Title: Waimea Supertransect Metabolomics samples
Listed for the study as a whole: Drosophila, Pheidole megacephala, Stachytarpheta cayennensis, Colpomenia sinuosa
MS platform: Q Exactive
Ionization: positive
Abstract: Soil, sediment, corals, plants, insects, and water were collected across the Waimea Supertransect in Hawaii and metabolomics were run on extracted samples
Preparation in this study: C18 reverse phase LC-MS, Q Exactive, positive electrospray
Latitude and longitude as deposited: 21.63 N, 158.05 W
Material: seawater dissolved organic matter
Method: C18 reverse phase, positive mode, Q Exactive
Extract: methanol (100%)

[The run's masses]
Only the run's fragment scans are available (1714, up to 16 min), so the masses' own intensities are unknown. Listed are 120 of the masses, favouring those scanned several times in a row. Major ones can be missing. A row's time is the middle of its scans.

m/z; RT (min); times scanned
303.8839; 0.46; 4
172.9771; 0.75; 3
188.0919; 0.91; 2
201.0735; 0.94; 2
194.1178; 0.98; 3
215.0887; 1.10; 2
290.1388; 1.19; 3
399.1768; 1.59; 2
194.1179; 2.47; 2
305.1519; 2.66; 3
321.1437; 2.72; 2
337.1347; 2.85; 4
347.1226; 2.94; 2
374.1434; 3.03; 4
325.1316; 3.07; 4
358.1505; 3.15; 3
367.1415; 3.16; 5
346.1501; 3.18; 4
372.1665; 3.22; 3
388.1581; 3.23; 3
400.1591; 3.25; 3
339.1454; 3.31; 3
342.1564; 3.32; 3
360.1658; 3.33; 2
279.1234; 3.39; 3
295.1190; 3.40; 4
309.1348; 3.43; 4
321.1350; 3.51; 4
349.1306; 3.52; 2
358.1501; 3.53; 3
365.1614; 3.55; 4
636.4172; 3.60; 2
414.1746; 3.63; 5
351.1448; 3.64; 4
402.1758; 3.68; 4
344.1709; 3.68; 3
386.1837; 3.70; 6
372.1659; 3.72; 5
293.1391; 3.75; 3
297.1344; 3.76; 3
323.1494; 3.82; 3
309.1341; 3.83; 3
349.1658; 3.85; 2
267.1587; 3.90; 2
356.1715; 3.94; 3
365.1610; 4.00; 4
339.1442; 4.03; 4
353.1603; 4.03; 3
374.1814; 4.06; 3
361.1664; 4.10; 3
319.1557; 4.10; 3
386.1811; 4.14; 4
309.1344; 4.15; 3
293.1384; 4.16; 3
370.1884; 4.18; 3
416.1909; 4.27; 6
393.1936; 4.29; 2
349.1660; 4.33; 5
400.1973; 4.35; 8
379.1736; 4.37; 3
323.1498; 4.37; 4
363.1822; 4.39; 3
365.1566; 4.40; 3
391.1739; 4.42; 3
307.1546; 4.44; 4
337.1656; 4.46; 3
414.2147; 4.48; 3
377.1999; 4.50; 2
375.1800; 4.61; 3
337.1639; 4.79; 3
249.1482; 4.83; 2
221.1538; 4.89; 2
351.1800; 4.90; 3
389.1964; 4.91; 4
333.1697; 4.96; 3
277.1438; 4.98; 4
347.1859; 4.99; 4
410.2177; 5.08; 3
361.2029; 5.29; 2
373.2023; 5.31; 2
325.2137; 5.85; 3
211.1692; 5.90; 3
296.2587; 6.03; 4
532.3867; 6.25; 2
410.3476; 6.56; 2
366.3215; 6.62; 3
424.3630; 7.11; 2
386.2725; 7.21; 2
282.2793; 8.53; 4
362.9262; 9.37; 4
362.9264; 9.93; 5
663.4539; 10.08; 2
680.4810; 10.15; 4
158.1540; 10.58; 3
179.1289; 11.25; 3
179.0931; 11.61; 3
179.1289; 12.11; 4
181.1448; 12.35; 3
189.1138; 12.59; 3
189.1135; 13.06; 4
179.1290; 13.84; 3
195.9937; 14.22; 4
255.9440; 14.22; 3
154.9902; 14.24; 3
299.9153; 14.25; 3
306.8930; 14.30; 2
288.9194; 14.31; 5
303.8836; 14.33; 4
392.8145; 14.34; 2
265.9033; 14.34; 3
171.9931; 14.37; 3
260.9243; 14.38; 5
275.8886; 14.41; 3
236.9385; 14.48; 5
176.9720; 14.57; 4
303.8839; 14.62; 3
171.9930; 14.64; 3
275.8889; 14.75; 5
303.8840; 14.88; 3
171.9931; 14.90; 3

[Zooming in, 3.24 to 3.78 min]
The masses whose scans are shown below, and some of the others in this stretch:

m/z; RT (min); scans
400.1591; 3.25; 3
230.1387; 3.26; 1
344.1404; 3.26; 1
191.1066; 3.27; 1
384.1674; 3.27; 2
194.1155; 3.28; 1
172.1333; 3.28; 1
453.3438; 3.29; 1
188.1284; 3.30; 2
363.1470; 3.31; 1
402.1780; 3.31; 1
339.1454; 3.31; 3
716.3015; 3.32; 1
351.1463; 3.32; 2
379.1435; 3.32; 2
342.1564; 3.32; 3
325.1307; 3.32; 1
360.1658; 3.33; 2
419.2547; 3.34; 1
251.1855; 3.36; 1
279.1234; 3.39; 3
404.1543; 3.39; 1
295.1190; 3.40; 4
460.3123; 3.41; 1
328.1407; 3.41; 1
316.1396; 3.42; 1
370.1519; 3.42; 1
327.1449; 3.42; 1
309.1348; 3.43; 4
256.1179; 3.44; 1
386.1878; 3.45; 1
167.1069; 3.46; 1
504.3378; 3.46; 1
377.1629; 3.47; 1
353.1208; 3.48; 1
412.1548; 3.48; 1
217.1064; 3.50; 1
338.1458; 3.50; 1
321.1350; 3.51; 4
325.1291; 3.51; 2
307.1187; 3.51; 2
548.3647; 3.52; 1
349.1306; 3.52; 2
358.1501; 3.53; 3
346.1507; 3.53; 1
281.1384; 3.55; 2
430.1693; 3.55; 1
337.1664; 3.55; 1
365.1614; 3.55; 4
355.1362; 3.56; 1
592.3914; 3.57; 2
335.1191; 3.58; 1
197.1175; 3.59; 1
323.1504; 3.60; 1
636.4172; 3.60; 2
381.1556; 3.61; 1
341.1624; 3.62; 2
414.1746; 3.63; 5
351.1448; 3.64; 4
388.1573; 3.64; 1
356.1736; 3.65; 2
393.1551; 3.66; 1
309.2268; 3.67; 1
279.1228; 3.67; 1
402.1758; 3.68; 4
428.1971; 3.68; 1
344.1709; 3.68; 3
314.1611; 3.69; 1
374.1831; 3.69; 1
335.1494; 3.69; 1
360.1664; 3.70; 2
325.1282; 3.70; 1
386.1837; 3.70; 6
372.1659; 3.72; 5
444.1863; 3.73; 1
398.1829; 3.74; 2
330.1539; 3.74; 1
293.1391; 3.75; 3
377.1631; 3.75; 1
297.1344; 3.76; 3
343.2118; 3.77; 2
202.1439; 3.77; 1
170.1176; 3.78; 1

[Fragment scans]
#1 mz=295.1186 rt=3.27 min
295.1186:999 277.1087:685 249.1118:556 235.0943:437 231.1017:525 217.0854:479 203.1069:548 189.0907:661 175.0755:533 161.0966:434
C15H19O6+; most likely C15H18O6 as [M+H]+. No structure assigned. A better scan would help confirm this.
Peaks: 295.1186 precursor | 277.1087 C15H17O5+ loss of H2O | 231.1017 C14H15O3+ loss of CH2O2 + H2O | 203.1069 C13H15O2+ loss of C2H4O4 | 175.0755 C11H11O2+ loss of C4H8O4 | 161.0966 C11H13O+ loss of C4H6O5

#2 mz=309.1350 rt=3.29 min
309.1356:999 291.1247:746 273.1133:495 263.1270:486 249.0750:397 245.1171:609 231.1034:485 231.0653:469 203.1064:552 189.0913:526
C16H21O6+; most likely C16H20O6 as [M+H]+. No structure assigned.
Peaks: 309.1356 precursor | 291.1247 C16H19O5+ loss of H2O | 273.1133 C16H17O4+ loss of 2 H2O | 245.1171 C15H17O3+ loss of CH2O2 + H2O | 231.1034 C14H15O3+ loss of C2H6O3 | 231.0653 C13H11O4+ | 189.0913 C12H13O2+ loss of C4H8O4

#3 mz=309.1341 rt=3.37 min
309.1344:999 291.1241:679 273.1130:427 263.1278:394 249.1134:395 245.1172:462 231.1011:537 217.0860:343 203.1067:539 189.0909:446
C16H21O6+; most likely C16H20O6 as [M+H]+. No structure assigned.
Peaks: 309.1344 precursor | 291.1241 C16H19O5+ loss of H2O | 273.1130 C16H17O4+ loss of 2 H2O | 263.1278 C15H19O4+ loss of CH2O2 | 249.1134 C14H17O4+ loss of C2H4O2 | 245.1172 C15H17O3+ loss of CH2O2 + H2O | 217.0860 C13H13O3+ loss of C3H8O3 | 203.1067 C13H15O2+ loss of C3H6O4 | 189.0909 C12H13O2+ loss of C4H8O4

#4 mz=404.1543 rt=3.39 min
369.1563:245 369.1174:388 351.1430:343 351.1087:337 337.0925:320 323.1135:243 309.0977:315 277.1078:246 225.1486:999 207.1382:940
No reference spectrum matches. No formula scored well. Precursor loses H2O + NH3 to 369.1174.

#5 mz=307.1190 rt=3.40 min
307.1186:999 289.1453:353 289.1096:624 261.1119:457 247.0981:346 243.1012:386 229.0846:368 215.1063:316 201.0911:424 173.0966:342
Probably not a sample metabolite as such: calcium adduct ion, CaC13H24O4Na+.

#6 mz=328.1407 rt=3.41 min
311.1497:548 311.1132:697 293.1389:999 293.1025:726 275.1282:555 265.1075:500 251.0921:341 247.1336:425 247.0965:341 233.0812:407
Tentative composition C15H22NO7+.
Peaks: 311.1132 C15H19O7+ loss of NH3 | 293.1025 C15H17O6+ loss of H2O + NH3 | 265.1075 C14H17O5+ loss of CH5NO2 | 251.0921 C13H15O5+ loss of C2H7NO2 | 247.0965 C14H15O4+ | 233.0812 C13H13O4+

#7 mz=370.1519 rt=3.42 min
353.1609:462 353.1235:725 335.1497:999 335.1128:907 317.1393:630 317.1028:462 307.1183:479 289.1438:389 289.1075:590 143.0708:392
C17H24NO8+; most likely C17H20O8 as [M+NH4]+. No structure assigned.
Peaks: 353.1235 C17H21O8+ loss of NH3 | 335.1128 C17H19O7+ loss of H2O + NH3 | 317.1028 C17H17O6+ loss of 2 H2O + NH3 | 307.1183 C16H19O6+ loss of CH5NO2 | 289.1075 C16H17O5+ | 143.0708 C7H11O3+

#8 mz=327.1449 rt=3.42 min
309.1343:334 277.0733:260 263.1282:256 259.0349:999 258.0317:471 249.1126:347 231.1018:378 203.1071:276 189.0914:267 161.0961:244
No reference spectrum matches. No formula scored well.

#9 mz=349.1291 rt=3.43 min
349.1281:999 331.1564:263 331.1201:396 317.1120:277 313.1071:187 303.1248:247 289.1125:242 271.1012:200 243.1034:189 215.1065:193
Tentative composition C18H21O7+. Another ion of the same compound would help confirm this.
Peaks: 349.1281 precursor | 331.1201 C18H19O6+ loss of H2O | 313.1071 C18H17O5+ loss of 2 H2O | 303.1248 C17H19O5+ loss of CH2O2 | 243.1034 C15H15O3+ loss of C3H6O4 | 215.1065 C14H15O2+ loss of C4H6O5

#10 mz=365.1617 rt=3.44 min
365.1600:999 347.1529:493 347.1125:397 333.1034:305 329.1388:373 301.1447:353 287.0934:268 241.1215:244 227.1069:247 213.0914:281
C19H25O7+; most likely C19H24O7 as [M+H]+. No structure assigned.
Peaks: 365.1600 precursor | 329.1388 C19H21O5+ loss of 2 H2O | 301.1447 C18H21O4+ loss of CH2O2 + H2O | 287.0934 C16H15O5+ | 227.1069 C15H15O2+ loss of C4H10O5 | 213.0914 C14H13O2+ loss of C5H12O5

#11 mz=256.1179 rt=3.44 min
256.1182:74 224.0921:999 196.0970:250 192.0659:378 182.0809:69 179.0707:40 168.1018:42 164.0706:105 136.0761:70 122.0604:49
The ion is C12H18NO5+.
Peaks: 256.1182 precursor | 224.0921 C11H14NO4+ loss of CH4O | 196.0970 C10H14NO3+ loss of C2H4O2 | 192.0659 C10H10NO3+ | 182.0809 C9H12NO3+ loss of C3H6O2 | 179.0707 C10H11O3+ loss of C2H7NO2 | 168.1018 C9H14NO2+ loss of C3H4O3 | 164.0706 C9H10NO2+ loss of C3H8O3 | 136.0761 C8H10NO+ loss of C4H8O4 | 122.0604 C7H8NO+ loss of C5H10O4

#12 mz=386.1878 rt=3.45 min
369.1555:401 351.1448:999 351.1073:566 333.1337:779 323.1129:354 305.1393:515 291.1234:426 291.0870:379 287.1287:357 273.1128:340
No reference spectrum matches. No formula scored well.

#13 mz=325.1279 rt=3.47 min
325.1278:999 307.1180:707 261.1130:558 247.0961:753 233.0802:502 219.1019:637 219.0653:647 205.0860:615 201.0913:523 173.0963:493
C16H21O7+; most likely C16H20O7 as [M+H]+. No structure assigned.
Peaks: 325.1278 precursor | 307.1180 C16H19O6+ loss of H2O | 261.1130 C15H17O4+ loss of CH2O2 + H2O | 219.1019 C13H15O3+ loss of C3H6O4 | 219.0653 C12H11O4+ loss of C4H10O3 | 205.0860 C12H13O3+ loss of C4H8O4 | 201.0913 C13H13O2+ loss of C3H8O5 | 173.0963 C12H13O+ loss of C4H8O6

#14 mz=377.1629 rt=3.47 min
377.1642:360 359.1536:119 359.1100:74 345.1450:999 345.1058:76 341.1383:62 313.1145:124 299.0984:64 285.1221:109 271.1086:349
Probably not a sample metabolite as such: calcium adduct ion, CaC14H31N3O4S+.

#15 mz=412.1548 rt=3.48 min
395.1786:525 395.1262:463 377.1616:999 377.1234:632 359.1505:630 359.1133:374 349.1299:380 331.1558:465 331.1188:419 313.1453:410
Probably not a sample metabolite as such: calcium adduct ion, CaC14H32N2O7S+.

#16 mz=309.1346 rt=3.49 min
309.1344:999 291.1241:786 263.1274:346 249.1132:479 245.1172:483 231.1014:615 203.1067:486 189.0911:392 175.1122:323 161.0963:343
C16H21O6+; most likely C16H20O6 as [M+H]+. No structure assigned.
Peaks: 309.1344 precursor | 291.1241 C16H19O5+ loss of H2O | 249.1132 C14H17O4+ loss of C2H4O2 | 245.1172 C15H17O3+ loss of CH2O2 + H2O | 231.1014 C14H15O3+ loss of C2H6O3 | 203.1067 C13H15O2+ loss of C3H6O4 | 189.0911 C12H13O2+ loss of C4H8O4 | 175.1122 C12H15O+ loss of C4H6O5 | 161.0963 C11H13O+ loss of C5H8O5

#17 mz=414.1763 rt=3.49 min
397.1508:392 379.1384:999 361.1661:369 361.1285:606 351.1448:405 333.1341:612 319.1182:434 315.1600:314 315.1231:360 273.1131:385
C19H28NO9+; most likely C19H24O9 as [M+NH4]+. No structure assigned.
Peaks: 397.1508 C19H25O9+ loss of NH3 | 361.1285 C19H21O7+ loss of 2 H2O + NH3 | 351.1448 C18H23O7+ loss of CH5NO2 | 333.1341 C18H21O6+ | 319.1182 C17H19O6+ | 315.1231 C18H19O5+ | 273.1131 C16H17O4+

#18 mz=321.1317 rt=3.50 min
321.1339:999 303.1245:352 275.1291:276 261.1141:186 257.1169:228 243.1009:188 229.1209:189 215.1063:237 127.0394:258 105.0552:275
C17H21O6+; most likely C17H20O6 as [M+H]+. No structure assigned. A better scan would help confirm this.
Peaks: 321.1339 precursor | 303.1245 C17H19O5+ loss of H2O | 275.1291 C16H19O4+ loss of CH2O2 | 261.1141 C15H17O4+ loss of C2H4O2 | 127.0394 C6H7O3+ loss of C11H14O3 | 105.0552 C4H9O3+

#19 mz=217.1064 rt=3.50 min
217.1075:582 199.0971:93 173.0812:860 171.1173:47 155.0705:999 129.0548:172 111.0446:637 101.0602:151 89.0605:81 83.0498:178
[M+H]+ of C10H16O5; best candidate, uncertain: Lactone G (AA-DEG), O=C1CCCCC(=O)OCCOCCO1.
Peaks: 217.1075 precursor | 199.0971 C10H15O4+ loss of H2O | 173.0812 C8H13O4+ loss of C2H4O | 155.0705 C8H11O3+ loss of C2H6O2 | 129.0548 C6H9O3+ loss of C4H8O2 | 111.0446 C6H7O2+ loss of C4H10O3 | 101.0602 C5H9O2+ loss of C5H8O3 | 89.0605 C4H9O2+ loss of C6H8O3 | 83.0498 C5H7O+ loss of C5H10O4
Candidates for C10H16O5 [M+H]+, with the chance of each: Lactone G (AA-DEG), O=C1CCCCC(=O)OCCOCCO1, p=0.61 | other, p=0.39

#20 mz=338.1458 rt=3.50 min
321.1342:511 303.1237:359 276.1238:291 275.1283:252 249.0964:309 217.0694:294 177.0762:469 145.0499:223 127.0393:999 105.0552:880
C13H24NO9+; most likely C13H20O9 as [M+NH4]+. No structure assigned.

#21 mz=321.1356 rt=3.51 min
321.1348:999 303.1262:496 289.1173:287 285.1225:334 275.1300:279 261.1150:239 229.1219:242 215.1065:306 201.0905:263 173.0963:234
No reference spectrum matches. No formula scored well. Precursor loses H2O to 303.1262, CH2O2 to 275.1300, C2H4O2 to 261.1150.

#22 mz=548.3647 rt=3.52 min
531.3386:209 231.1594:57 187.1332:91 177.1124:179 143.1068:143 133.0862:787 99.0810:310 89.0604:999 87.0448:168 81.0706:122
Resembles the [M+NH4]+ spectrum of undecaethylene glycol (OCCOCCOCCOCCOCCOCCOCCOCCOCCOCCOCCO, m/z 520.3328); the precursor differs by +C2H4. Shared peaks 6, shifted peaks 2. Likely C24H50O12, observed as [M+NH4]+. The link is tentative.
Peaks: 531.3386 C24H51O12+ loss of NH3 | 177.1124 C8H17O4+ | 133.0862 C6H13O3+ | 89.0604 C4H9O2+ | 87.0448 C4H7O2+

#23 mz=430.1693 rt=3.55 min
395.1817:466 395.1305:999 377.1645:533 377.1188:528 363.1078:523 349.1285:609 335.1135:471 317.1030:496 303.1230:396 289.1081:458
C19H28NO10+; most likely C19H24O10 as [M+NH4]+. No structure assigned.
Peaks: 363.1078 C18H19O8+ | 349.1285 C18H21O7+ | 335.1135 C17H19O7+ | 317.1030 C17H17O6+ | 303.1230 C17H19O5+ | 289.1081 C16H17O5+

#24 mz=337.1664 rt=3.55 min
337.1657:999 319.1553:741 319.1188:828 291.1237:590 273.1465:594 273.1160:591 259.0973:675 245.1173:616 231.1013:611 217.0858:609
C18H25O6+; most likely C18H24O6 as [M+H]+. No structure assigned.
Peaks: 337.1657 precursor | 319.1553 C18H23O5+ loss of H2O | 291.1237 C16H19O5+ loss of C2H6O | 259.0973 C15H15O4+ | 245.1173 C15H17O3+ loss of C3H8O3 | 217.0858 C13H13O3+ loss of C5H12O3

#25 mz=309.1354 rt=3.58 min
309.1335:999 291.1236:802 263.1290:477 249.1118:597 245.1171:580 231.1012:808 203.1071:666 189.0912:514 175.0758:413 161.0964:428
C16H21O6+; most likely C16H20O6 as [M+H]+. No structure assigned.
Peaks: 309.1335 precursor | 291.1236 C16H19O5+ loss of H2O | 263.1290 C15H19O4+ loss of CH2O2 | 245.1171 C15H17O3+ loss of CH2O2 + H2O | 203.1071 C13H15O2+ loss of C3H6O4 | 189.0912 C12H13O2+ loss of C4H8O4 | 175.0758 C11H11O2+ loss of C5H10O4 | 161.0964 C11H13O+ loss of C5H8O5

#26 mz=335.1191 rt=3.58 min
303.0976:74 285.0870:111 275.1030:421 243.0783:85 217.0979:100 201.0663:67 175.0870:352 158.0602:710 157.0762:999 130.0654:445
Probably not a sample metabolite as such: calcium adduct ion, CaC8H24N4O6Na+.

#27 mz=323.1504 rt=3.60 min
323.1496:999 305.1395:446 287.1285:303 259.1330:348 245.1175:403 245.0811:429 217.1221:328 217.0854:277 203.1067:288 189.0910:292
C17H23O6+; most likely C17H22O6 as [M+H]+. No structure assigned.
Peaks: 323.1496 precursor | 305.1395 C17H21O5+ loss of H2O | 287.1285 C17H19O4+ loss of 2 H2O | 259.1330 C16H19O3+ loss of CH2O2 + H2O | 245.1175 C15H17O3+ loss of C2H6O3 | 245.0811 C14H13O4+ | 203.1067 C13H15O2+ loss of C4H8O4 | 189.0910 C12H13O2+ loss of C5H10O4

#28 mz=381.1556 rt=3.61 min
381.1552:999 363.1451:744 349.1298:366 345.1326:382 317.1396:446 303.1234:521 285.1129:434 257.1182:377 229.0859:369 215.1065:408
C19H25O8+; most likely C19H24O8 as [M+H]+. No structure assigned.
Peaks: 381.1552 precursor | 363.1451 C19H23O7+ loss of H2O | 349.1298 C18H21O7+ loss of CH4O | 317.1396 C18H21O5+ loss of CH2O2 + H2O | 303.1234 C17H19O5+ loss of C2H6O3 | 285.1129 C17H17O4+ | 257.1182 C16H17O3+ loss of C3H8O5 | 229.0859 C14H13O3+ loss of C5H12O5

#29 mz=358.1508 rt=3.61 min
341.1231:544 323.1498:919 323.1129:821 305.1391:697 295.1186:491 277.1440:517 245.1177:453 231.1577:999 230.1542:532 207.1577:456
The ion is C16H24NO8+.
Peaks: 341.1231 C16H21O8+ loss of NH3 | 323.1129 C16H19O7+ loss of H2O + NH3 | 295.1186 C15H19O6+ loss of CH5NO2 | 245.1177 C15H17O3+

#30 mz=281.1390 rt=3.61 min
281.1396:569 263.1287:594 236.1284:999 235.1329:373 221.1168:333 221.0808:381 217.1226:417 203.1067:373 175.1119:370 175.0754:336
C15H21O5+; most likely C15H20O5 as [M+H]+. No structure assigned.
Peaks: 281.1396 precursor | 263.1287 C15H19O4+ loss of H2O | 235.1329 C14H19O3+ loss of CH2O2 | 221.0808 C12H13O4+ loss of C3H8O | 217.1226 C14H17O2+ loss of CH2O2 + H2O | 203.1067 C13H15O2+ loss of C2H6O3 | 175.1119 C12H15O+ loss of C3H6O4 | 175.0754 C11H11O2+ loss of C4H10O3

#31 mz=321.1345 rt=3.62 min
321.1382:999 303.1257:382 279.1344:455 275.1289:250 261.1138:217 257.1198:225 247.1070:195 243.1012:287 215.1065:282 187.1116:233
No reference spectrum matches. No formula scored well. Precursor loses H2O to 303.1257, CH2O2 to 275.1289, C2H4O2 to 261.1138, CH2O2 + H2O to 257.1198.

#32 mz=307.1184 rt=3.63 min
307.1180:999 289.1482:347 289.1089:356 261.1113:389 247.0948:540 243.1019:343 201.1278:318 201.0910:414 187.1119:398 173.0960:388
Comes out with scan 13, and the two masses fit one molecule, C16H20O7, as [M+H]+ there and [M+H-H2O]+ here. That would make the ion C16H19O6+.
Peaks: 307.1180 precursor | 289.1089 C16H17O5+ loss of H2O | 243.1019 C15H15O3+ loss of CH2O2 + H2O | 201.1278 C14H17O+ loss of C2H2O5 | 201.0910 C13H13O2+ loss of C3H6O4 | 187.1119 C13H15O+ loss of C3H4O5 | 173.0960 C12H13O+ loss of C4H6O5

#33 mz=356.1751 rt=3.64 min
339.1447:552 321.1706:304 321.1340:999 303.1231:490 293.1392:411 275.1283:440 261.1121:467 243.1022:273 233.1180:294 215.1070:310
Probably not a sample metabolite as such: calcium adduct ion, CaC13H32O8+.

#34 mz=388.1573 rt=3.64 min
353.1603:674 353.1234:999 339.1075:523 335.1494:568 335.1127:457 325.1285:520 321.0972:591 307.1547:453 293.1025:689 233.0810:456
Tentative composition C15H27NNaO9+. Another ion of the same compound would help confirm this.
Peaks: 325.1285 C14H22NaO7+ loss of CH5NO2 | 293.1025 C15H17O6+ | 233.0810 C13H13O4+

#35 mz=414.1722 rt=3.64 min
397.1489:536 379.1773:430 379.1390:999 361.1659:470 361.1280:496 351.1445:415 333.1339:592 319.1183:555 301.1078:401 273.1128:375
Likely metal adduct ion.

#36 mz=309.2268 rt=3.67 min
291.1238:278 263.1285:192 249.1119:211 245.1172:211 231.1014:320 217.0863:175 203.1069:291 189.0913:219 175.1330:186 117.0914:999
C15H33O6+; most likely C15H32O6 as [M+H]+. No structure assigned. Some main peaks are unassigned, so the spectrum may be mixed.

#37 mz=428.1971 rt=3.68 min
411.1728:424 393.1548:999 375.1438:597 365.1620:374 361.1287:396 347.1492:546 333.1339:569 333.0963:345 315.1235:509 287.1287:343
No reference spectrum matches. No formula scored well. Precursor loses NH3 to 411.1728.

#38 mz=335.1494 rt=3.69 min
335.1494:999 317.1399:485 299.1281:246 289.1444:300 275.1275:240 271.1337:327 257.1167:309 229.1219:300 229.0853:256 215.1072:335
C18H23O6+; most likely C18H22O6 as [M+H]+. No structure assigned.
Peaks: 335.1494 precursor | 317.1399 C18H21O5+ loss of H2O | 299.1281 C18H19O4+ loss of 2 H2O | 289.1444 C17H21O4+ loss of CH2O2 | 271.1337 C17H19O3+ loss of CH2O2 + H2O | 215.1072 C14H15O2+ loss of C4H8O4

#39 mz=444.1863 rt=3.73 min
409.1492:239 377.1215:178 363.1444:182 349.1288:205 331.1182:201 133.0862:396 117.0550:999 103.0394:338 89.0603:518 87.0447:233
C20H30NO10+; most likely C20H26O10 as [M+NH4]+. No structure assigned.
Peaks: 409.1492 C20H25O9+ loss of H2O + NH3 | 363.1444 C19H23O7+ | 349.1288 C18H21O7+ | 331.1182 C18H19O6+ | 133.0862 C6H13O3+ | 117.0550 C5H9O3+ | 103.0394 C4H7O3+ | 89.0603 C4H9O2+ | 87.0447 C4H7O2+

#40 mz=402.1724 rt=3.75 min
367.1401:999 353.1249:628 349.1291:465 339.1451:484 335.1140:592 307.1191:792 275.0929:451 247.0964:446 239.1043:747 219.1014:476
Likely metal adduct ion.

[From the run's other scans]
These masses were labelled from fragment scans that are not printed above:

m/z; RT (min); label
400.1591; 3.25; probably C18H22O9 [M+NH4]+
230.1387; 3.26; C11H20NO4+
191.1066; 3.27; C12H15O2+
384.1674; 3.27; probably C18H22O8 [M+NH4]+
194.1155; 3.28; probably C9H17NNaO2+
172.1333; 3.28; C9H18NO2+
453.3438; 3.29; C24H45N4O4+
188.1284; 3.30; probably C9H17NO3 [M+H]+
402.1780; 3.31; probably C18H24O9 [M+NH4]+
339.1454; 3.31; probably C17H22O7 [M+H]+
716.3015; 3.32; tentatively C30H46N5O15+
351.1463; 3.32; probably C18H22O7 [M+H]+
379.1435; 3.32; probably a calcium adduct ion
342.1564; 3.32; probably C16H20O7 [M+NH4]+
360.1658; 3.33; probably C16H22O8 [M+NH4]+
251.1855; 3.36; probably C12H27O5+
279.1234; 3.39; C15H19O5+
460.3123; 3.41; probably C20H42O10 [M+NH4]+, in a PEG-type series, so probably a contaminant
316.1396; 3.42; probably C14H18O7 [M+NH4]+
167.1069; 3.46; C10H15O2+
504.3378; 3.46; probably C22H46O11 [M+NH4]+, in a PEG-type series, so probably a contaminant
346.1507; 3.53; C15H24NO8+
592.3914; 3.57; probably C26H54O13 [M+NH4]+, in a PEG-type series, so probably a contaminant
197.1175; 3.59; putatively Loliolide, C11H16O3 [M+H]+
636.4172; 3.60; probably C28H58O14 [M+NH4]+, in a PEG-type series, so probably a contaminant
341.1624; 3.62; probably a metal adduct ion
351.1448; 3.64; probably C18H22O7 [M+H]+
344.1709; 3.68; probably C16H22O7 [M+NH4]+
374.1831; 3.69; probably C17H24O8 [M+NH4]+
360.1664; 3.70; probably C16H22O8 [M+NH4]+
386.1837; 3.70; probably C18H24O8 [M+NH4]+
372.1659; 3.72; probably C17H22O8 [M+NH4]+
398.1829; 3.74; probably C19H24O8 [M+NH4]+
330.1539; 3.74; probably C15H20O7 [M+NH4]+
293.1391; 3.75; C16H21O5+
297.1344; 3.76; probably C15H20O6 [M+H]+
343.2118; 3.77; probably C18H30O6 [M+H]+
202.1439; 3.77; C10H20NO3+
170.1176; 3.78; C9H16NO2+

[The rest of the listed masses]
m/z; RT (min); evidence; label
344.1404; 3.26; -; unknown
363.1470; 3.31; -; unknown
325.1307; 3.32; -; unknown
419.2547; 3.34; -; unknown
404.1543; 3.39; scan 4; unknown
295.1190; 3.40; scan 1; probably C15H18O6 [M+H]+
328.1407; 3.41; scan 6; tentatively C15H22NO7+
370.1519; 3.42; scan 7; probably C17H20O8 [M+NH4]+
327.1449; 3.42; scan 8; unknown
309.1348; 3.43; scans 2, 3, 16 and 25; probably C16H20O6 [M+H]+
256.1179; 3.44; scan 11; C12H18NO5+
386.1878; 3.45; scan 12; unknown
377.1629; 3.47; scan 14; probably a calcium adduct ion
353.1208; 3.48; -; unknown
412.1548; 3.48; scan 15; probably a calcium adduct ion
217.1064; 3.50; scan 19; tentatively Lactone G (AA-DEG), C10H16O5 [M+H]+, usually a lab contaminant
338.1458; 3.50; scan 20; probably C13H20O9 [M+NH4]+
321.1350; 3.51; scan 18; probably C17H20O6 [M+H]+
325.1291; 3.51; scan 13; probably C16H20O7 [M+H]+
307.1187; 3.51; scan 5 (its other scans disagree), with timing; probably [M+H-H2O]+ of the molecule that gives 325.1291 (C16H20O7)
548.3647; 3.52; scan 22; probably C24H50O12 [M+NH4]+, in a PEG-type series, so probably a contaminant
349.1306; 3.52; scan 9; tentatively C18H21O7+
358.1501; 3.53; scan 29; C16H24NO8+
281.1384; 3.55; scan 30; probably C15H20O5 [M+H]+
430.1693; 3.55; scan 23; probably C19H24O10 [M+NH4]+
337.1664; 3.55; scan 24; probably C18H24O6 [M+H]+
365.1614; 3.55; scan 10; probably C19H24O7 [M+H]+
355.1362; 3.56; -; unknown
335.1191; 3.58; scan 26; probably a calcium adduct ion
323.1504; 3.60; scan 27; probably C17H22O6 [M+H]+
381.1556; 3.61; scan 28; probably C19H24O8 [M+H]+
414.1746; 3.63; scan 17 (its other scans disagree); probably C19H24O9 [M+NH4]+
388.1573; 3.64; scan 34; tentatively C15H27NNaO9+
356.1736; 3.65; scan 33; probably a calcium adduct ion
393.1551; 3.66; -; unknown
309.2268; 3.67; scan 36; probably C15H32O6 [M+H]+ (the spectrum may be mixed)
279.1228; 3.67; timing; probably [M+H-H2O]+ of the molecule that gives 297.1344 (C15H20O6)
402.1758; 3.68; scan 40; probably a metal adduct ion
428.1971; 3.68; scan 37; unknown
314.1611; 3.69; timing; probably [M+NH4]+ of the molecule that gives 297.1344 (C15H20O6)
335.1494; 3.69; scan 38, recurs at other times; probably C18H22O6 [M+H]+ (perhaps background, or a peak's tail)
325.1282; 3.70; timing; probably [M+H-H2O]+ of the molecule that gives 360.1664 (C16H22O8)
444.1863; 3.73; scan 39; probably C20H26O10 [M+NH4]+
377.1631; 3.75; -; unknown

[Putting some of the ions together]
- At 3.51 min, 2 masses probably come from one molecule, C16H20O7: 325.1291 [M+H]+ and 307.1187 [M+H-H2O]+.
- At 3.70 min, 2 masses probably come from one molecule, C16H22O8: 360.1664 [M+NH4]+ and 325.1282 [M+H-H2O]+.
- At 3.76 min, 3 masses probably come from one molecule, C15H20O6: 297.1344 [M+H]+, 314.1611 [M+NH4]+ and 279.1228 [M+H-H2O]+.